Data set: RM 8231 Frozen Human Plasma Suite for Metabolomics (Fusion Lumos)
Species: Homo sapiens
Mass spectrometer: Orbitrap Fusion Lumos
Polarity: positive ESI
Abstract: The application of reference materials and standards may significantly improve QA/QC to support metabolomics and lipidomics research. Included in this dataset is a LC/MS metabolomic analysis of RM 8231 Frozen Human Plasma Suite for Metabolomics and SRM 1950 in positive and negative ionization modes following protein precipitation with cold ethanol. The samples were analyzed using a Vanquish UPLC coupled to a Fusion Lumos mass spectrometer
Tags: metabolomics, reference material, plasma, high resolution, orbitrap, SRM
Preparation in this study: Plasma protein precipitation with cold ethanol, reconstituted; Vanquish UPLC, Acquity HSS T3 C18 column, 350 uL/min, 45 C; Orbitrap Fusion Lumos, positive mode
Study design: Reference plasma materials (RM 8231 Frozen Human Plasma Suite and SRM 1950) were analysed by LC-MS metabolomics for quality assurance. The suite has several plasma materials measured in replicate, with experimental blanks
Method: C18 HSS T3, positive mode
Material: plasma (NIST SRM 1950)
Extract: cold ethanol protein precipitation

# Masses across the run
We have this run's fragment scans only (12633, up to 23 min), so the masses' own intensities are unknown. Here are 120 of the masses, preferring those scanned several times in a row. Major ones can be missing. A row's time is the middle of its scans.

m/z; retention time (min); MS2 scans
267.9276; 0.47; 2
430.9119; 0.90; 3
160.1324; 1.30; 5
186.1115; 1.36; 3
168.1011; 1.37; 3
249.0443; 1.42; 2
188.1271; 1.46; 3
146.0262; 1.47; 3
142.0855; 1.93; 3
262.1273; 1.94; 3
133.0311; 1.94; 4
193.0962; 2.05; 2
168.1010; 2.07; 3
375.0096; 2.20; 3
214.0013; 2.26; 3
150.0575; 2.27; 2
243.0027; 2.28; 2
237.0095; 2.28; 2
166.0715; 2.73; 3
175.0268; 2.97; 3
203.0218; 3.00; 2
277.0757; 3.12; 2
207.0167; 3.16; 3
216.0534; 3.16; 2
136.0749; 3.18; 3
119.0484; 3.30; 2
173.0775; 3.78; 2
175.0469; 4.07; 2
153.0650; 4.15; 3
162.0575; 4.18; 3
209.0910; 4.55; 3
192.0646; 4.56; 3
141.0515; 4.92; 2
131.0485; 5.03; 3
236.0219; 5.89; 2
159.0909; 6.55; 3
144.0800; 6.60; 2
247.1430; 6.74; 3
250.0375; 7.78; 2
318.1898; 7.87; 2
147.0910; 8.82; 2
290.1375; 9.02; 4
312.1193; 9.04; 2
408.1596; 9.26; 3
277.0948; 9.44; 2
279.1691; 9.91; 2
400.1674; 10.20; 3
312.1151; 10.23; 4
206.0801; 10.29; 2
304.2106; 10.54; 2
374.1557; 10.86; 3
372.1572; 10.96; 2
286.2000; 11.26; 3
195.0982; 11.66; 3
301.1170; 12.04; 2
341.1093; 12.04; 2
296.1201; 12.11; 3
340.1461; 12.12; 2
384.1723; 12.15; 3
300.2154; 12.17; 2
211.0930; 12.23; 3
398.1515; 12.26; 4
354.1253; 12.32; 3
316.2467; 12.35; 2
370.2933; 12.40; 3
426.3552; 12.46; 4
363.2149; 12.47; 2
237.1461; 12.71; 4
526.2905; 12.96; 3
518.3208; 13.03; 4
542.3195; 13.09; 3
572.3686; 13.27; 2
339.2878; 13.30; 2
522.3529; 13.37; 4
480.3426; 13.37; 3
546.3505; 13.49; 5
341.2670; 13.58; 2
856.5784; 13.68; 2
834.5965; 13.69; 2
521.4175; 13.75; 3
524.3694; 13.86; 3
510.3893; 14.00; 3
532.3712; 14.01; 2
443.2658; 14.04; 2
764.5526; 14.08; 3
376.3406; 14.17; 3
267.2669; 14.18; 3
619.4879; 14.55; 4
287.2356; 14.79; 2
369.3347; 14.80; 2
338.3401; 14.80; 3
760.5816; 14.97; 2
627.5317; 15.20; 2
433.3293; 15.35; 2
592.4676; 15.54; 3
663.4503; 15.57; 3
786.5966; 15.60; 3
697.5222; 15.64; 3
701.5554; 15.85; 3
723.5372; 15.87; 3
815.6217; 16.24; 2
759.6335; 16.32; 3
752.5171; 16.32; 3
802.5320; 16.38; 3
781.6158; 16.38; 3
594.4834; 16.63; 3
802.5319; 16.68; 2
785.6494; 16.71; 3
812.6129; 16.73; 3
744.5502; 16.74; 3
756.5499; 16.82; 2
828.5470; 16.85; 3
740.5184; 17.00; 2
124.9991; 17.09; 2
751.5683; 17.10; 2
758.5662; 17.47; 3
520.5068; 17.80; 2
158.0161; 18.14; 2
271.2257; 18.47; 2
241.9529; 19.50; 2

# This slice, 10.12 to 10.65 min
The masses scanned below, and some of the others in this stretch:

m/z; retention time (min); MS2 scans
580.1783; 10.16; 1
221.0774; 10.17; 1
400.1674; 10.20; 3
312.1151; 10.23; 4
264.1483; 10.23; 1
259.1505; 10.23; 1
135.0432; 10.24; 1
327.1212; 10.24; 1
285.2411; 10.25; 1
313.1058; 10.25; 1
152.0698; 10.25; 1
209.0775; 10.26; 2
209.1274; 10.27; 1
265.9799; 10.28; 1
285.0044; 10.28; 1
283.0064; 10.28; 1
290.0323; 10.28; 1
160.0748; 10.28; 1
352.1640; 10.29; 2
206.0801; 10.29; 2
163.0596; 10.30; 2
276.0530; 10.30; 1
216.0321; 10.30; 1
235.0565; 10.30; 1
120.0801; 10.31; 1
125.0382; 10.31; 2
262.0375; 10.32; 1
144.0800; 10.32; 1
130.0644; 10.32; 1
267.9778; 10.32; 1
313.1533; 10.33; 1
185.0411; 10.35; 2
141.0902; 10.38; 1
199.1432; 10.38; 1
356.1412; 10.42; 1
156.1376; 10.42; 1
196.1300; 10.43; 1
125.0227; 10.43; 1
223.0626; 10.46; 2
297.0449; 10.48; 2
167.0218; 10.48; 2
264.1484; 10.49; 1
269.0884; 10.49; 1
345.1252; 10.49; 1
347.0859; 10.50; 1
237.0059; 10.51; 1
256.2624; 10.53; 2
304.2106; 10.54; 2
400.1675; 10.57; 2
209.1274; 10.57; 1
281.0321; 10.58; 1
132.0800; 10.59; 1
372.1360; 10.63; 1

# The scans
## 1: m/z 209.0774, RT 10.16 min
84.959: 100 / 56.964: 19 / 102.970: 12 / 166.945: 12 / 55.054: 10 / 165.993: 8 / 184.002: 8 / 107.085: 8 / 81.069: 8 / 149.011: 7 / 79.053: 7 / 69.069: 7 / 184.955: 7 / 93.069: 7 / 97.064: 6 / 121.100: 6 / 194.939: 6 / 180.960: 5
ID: Ion formula probably C9H14NaO4+. This ion alone may not settle the call. Some main peaks are unassigned, so the spectrum may be mixed.

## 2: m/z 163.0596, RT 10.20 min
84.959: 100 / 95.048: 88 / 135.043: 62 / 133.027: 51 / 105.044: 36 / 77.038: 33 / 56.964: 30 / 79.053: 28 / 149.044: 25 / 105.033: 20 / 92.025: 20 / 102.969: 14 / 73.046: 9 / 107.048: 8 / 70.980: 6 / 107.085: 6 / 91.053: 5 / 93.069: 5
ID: Ion formula probably C6H11O5+.

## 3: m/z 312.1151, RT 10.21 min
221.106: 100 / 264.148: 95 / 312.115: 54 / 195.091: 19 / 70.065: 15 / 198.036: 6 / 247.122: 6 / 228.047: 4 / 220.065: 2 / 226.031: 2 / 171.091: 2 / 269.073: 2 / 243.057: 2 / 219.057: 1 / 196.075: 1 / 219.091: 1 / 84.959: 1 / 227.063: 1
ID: Fragments: 264.148 C17H18N3+, 221.106 C15H13N2+, 195.091 C13H11N2+, 70.065 C4H8N+. Tentatively 6-piperazin-1-ylbenzo[b][1,4]benzothiazepine 11-oxide, O=S1c2ccccc2N=C(N2CCNCC2)c2ccccc21 (C17H17N3OS, [M+H]+). Confidence 0.59.
Candidates for C17H17N3OS [M+H]+, with the chance of each:
6-piperazin-1-ylbenzo[b][1,4]benzothiazepine 11-oxide, O=S1c2ccccc2N=C(N2CCNCC2)c2ccccc21 59%
other 41%

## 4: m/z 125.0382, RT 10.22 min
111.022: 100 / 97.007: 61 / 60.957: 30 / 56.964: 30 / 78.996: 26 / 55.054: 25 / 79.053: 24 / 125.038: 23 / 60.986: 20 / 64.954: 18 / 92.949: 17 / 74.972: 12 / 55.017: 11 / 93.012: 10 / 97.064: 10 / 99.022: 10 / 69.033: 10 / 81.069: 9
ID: Ion formula probably C10H5+. Possibly formed in the source.

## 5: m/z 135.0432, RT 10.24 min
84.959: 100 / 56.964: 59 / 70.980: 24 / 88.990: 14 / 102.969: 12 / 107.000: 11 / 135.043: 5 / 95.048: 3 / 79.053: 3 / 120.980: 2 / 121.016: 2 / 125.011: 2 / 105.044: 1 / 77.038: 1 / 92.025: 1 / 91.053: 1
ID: Ion formula C8H7O2+; adduct and structure open. Possibly formed in the source. Some main peaks are unassigned, so the spectrum may be mixed.

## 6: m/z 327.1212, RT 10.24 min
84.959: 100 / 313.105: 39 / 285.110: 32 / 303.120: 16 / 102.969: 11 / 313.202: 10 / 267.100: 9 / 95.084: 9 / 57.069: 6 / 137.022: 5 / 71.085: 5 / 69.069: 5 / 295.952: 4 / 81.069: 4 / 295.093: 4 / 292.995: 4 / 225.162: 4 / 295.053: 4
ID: Mass differences fit C2H2O to 285.110. By mass alone: 95.084 C7H11+, 57.069 C4H9+.

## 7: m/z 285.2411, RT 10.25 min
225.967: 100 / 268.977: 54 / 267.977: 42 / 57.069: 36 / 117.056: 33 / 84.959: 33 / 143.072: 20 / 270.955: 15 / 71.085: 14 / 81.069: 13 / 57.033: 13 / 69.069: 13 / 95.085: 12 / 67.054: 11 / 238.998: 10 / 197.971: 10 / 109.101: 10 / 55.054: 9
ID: Fragment formulas: 71.085 C5H11+, 57.069 C4H9+. Ion formula probably C17H33O3+. Some main peaks are unassigned, so the spectrum may be mixed.

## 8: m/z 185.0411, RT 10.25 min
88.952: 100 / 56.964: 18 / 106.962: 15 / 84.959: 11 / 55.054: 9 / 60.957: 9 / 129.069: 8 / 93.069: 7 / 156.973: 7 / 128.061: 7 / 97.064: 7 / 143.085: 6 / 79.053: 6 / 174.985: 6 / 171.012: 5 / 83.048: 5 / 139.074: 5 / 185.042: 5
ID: By mass alone: 83.048 C5H7O+, 55.054 C4H7+.

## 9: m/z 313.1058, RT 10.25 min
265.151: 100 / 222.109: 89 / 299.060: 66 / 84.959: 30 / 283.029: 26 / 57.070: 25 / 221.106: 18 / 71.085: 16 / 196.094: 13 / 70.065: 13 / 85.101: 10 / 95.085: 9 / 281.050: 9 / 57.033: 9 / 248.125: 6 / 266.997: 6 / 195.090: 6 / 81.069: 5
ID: By mass alone: 95.085 C7H11+, 85.101 C6H13+, 71.085 C5H11+, 70.065 C4H8N+, 57.070 C4H9+.

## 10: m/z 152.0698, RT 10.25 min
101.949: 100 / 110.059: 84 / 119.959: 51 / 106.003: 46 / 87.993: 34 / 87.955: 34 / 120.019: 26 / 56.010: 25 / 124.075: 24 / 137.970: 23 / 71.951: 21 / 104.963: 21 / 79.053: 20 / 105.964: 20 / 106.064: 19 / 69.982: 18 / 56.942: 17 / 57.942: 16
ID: Mass differences fit CO to 124.075, C2H2O to 110.059, CH2O2 to 106.064. By mass alone: 124.075 C7H10NO+, 110.059 C6H8NO+, 106.064 C7H8N+, 79.053 C6H7+.

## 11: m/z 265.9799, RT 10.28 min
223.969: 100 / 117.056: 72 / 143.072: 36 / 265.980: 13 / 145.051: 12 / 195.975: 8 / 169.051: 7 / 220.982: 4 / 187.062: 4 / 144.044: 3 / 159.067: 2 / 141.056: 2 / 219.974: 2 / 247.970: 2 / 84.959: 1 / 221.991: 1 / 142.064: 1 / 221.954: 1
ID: Assigned ions: 223.969 C9H7BrNO+, 195.975 C8H7BrN+. Ion formula probably C11H9BrNO2+. Confidence 0.79.

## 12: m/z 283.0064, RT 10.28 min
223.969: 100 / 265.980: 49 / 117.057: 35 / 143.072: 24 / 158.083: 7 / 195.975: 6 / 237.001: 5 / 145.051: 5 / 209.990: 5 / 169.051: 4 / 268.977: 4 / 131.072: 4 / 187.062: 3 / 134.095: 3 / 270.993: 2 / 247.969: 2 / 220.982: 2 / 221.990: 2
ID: Assigned product ions: 265.980 C11H9BrNO2+, 237.001 C10H10BrN2+, 223.969 C9H7BrNO+, 195.975 C8H7BrN+. Tentatively 5-Bromo-tryptophan, NC(Cc1c[nH]c2ccc(Br)cc12)C(=O)O or a related isomer (C11H11BrN2O2, [M+H]+). Confidence 0.51.
Candidates for C11H11BrN2O2 [M+H]+, with the chance of each:
5-Bromo-tryptophan, NC(Cc1c[nH]c2ccc(Br)cc12)C(=O)O 22%
2-amino-3-(6-bromo-1H-indol-3-yl)propanoic acid, NC(Cc1c[nH]c2cc(Br)ccc12)C(=O)O 18%
other 60%

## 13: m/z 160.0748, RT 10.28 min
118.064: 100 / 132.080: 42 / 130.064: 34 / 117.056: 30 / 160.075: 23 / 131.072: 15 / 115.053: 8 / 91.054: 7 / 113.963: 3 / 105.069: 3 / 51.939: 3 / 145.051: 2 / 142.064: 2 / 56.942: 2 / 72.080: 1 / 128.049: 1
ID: Peaks explained: 132.080 C9H10N+, 130.064 C9H8N+, 118.064 C8H8N+, 115.053 C9H7+, 105.069 C8H9+, 91.054 C7H7+. C10H9NO, seen as [M+H]+. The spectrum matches Indole-3-acetaldehyde, c1[nH]c2ccccc2c1CC=O (MSI level 2). Isomers are not excluded.

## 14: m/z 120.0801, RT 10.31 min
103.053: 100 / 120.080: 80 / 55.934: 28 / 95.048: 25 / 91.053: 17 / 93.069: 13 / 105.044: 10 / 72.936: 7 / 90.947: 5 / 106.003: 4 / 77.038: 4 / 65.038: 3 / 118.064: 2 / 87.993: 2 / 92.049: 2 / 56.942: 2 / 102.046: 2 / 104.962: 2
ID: Peaks explained: 103.053 C8H7+, 91.053 C7H7+. Ion formula C8H10N+; adduct and structure open. Confidence 0.99.

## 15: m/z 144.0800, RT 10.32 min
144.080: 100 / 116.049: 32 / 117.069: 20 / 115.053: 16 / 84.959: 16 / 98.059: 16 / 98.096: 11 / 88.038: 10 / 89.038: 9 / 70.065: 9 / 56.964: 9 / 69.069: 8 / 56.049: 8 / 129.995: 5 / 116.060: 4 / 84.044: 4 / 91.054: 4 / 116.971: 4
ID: Fragments: 117.069 C9H9+, 116.049 C8H6N+, 115.053 C9H7+, 89.038 C7H5+. Ion formula C10H10N+; adduct and structure open. Possibly formed in the source. Confidence 0.95.

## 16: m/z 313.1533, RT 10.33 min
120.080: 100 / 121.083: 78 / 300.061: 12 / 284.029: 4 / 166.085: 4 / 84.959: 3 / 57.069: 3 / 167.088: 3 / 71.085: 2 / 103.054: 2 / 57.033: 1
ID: [M+H]+ of C18H20N2O3; probably Phe-Phe, NC(Cc1ccccc1)C(=O)NC(Cc1ccccc1)C(=O)O or a near isomer. Confidence 0.89.

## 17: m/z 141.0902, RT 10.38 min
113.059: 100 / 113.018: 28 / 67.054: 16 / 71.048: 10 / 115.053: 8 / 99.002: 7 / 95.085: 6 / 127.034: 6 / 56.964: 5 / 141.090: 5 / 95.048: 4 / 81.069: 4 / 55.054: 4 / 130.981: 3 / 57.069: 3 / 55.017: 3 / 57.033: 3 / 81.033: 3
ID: Fragments: 113.059 C6H9O2+, 95.085 C7H11+, 71.048 C4H7O+, 67.054 C5H7+. Likely formula C8H12O2 ([M+H]+, ion C8H13O2+). Confidence 0.92.
Candidates for C8H12O2 [M+H]+, with the chance of each:
3-Ethoxy-2-cyclohexen-1-one, CCOC1=CC(=O)CCC1 10%
ethyl hex-5-ynoate, C#CCCCC(=O)OCC 4%
other 86%

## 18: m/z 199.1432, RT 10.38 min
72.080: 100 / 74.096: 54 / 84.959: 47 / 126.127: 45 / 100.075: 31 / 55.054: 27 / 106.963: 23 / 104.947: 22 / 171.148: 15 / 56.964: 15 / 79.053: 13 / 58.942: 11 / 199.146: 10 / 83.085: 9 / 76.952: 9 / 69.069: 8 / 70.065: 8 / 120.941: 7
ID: Ion formula C10H19N2O2+; adduct and structure open. Confidence 0.99.
Candidates for C10H18N2O2 [M+H]+, with the chance of each:
3,6-Diisopropylpiperazine-2,5-dione, CC(C)C1NC(=O)C(C(C)C)NC1=O 11%
other 89%

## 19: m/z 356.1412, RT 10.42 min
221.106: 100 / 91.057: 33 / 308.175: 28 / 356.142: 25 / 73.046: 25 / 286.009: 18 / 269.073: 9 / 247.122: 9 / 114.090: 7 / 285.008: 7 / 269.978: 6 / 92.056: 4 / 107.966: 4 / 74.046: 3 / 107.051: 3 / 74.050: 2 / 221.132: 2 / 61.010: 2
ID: Assigned product ions: 269.073 C15H13N2OS+, 247.122 C17H15N2+, 221.106 C15H13N2+, 114.090 C6H12NO+, 91.057 C4H11S+. Likely formula C19H21N3O2S ([M+H]+, ion C19H22N3O2S+). Confidence 0.97. Class: Benzothiazepines.
Candidates for C19H21N3O2S [M+H]+, with the chance of each:
O=S1c2ccccc2N=C(N2CCN(CCO)CC2)c2ccccc21 (in silico) 22%
other 78%

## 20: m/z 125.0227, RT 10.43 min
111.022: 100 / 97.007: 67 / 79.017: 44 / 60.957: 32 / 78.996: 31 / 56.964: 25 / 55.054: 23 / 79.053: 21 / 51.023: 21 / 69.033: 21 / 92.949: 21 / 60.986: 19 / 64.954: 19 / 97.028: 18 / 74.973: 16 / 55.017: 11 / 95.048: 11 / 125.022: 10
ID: Assigned product ions: 97.028 C5H5O2+, 79.017 C5H3O+, 69.033 C4H5O+, 51.023 C4H3+. Ion formula C6H5O3+; adduct and structure open. Some main peaks are unassigned, so the spectrum may be mixed.

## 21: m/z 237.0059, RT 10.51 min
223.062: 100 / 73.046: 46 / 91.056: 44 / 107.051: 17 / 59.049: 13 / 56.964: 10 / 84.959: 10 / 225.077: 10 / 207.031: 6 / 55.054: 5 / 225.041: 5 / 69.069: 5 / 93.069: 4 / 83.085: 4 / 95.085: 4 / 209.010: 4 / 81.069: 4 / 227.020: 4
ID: Likely calcium adduct ion: CaC9H9O5+. Confidence 0.79.

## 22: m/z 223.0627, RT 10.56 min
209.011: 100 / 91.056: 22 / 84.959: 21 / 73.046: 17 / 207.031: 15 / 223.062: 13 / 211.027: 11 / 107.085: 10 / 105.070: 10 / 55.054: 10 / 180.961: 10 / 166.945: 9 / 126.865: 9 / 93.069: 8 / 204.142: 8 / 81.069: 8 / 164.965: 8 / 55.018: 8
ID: Likely calcium adduct ion: CaC10H15O3+. A better scan would help confirm this. Confidence 0.69.

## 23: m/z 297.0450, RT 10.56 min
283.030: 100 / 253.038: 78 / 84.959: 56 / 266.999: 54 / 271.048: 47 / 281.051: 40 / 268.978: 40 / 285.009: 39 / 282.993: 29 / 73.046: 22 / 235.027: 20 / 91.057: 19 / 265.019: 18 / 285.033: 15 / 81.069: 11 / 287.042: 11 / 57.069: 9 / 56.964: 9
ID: By mass alone: 81.069 C6H9+, 57.069 C4H9+.

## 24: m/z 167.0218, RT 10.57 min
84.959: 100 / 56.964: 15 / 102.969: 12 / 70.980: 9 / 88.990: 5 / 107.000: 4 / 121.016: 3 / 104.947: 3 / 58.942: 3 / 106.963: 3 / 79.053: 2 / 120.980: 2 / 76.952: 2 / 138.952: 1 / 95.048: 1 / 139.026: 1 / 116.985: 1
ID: Likely inorganic or metal-containing ion. Confidence 0.80.

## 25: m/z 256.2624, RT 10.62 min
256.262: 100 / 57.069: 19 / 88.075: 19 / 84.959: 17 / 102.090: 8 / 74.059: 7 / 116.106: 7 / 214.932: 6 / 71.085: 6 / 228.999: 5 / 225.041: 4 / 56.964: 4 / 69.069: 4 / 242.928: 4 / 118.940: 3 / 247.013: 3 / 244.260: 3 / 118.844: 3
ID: [M+H]+ of C16H33NO; probably Palmitamide, CCCCCCCCCCCCCCCC(N)=O or a near isomer. Confidence 0.74.
Candidates for C16H33NO [M+H]+, with the chance of each:
Palmitamide, CCCCCCCCCCCCCCCC(N)=O 43%
other 57%

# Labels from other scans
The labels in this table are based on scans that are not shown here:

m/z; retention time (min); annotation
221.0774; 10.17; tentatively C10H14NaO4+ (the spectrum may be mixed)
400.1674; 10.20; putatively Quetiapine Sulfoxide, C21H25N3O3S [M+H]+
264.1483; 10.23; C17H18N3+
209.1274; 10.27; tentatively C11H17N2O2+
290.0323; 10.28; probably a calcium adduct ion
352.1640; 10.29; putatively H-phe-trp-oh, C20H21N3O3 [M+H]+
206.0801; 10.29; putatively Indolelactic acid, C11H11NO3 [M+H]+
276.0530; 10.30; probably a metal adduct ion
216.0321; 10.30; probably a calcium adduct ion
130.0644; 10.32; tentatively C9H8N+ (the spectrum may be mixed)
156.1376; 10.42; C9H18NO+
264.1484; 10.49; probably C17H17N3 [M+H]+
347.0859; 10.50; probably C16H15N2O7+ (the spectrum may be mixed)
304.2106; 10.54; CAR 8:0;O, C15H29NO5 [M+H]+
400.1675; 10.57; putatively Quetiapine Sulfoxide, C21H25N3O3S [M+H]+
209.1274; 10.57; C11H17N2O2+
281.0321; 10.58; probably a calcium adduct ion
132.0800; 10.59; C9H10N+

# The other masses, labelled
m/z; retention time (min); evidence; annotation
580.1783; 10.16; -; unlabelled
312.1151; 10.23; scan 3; tentatively 6-piperazin-1-ylbenzo[b][1,4]benzothiazepine 11-oxide, C17H17N3OS [M+H]+
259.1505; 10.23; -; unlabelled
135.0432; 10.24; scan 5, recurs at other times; probably C8H7O2+ (the spectrum may be mixed) (perhaps background, or a peak's tail)
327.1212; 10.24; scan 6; unlabelled
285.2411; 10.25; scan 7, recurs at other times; tentatively C17H33O3+ (the spectrum may be mixed) (perhaps background, or a peak's tail)
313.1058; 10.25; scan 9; unlabelled
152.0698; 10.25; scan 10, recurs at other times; unlabelled (perhaps background, or a peak's tail)
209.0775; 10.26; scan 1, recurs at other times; tentatively C9H14NaO4+ (the spectrum may be mixed) (perhaps background, or a peak's tail)
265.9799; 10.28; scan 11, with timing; probably [M+H-NH3]+ of the molecule that gives 283.0064 (tentatively 5-Bromo-tryptophan or an isomer)
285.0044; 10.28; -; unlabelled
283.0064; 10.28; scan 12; tentatively 5-Bromo-tryptophan or an isomer, C11H11BrN2O2 [M+H]+
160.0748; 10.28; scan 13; putatively Indole-3-acetaldehyde, C10H9NO [M+H]+
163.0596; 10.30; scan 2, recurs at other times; tentatively C6H11O5+ (perhaps background, or a peak's tail)
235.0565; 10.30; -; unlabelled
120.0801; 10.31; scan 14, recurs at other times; C8H10N+ (perhaps background, or a peak's tail)
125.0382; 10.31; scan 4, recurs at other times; tentatively C10H5+ (perhaps background, or a peak's tail)
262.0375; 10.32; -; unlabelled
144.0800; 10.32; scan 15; C10H10N+
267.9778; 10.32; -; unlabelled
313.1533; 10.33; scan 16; likely Phe-Phe or an isomer, C18H20N2O3 [M+H]+
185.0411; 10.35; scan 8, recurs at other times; unlabelled (perhaps background, or a peak's tail)
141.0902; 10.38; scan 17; probably C8H12O2 [M+H]+
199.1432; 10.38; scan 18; C10H19N2O2+
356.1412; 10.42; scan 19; probably C19H21N3O2S [M+H]+
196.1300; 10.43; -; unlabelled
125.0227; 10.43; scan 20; probably C6H5O3+ (the spectrum may be mixed)
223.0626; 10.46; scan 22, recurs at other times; probably a calcium adduct ion (perhaps background, or a peak's tail)
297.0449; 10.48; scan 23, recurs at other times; unlabelled (perhaps background, or a peak's tail)
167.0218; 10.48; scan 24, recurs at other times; probably an inorganic or metal-containing ion (perhaps background, or a peak's tail)
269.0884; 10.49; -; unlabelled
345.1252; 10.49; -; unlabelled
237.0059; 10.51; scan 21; probably a calcium adduct ion
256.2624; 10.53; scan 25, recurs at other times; likely Palmitamide or an isomer, C16H33NO [M+H]+, usually a lab contaminant (perhaps background, or a peak's tail)
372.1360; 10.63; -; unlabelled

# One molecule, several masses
- At 10.28 min, 2 masses probably come from one molecule, tentatively 5-Bromo-tryptophan or an isomer (C11H11BrN2O2): 283.0064 [M+H]+ and 265.9799 [M+H-NH3]+.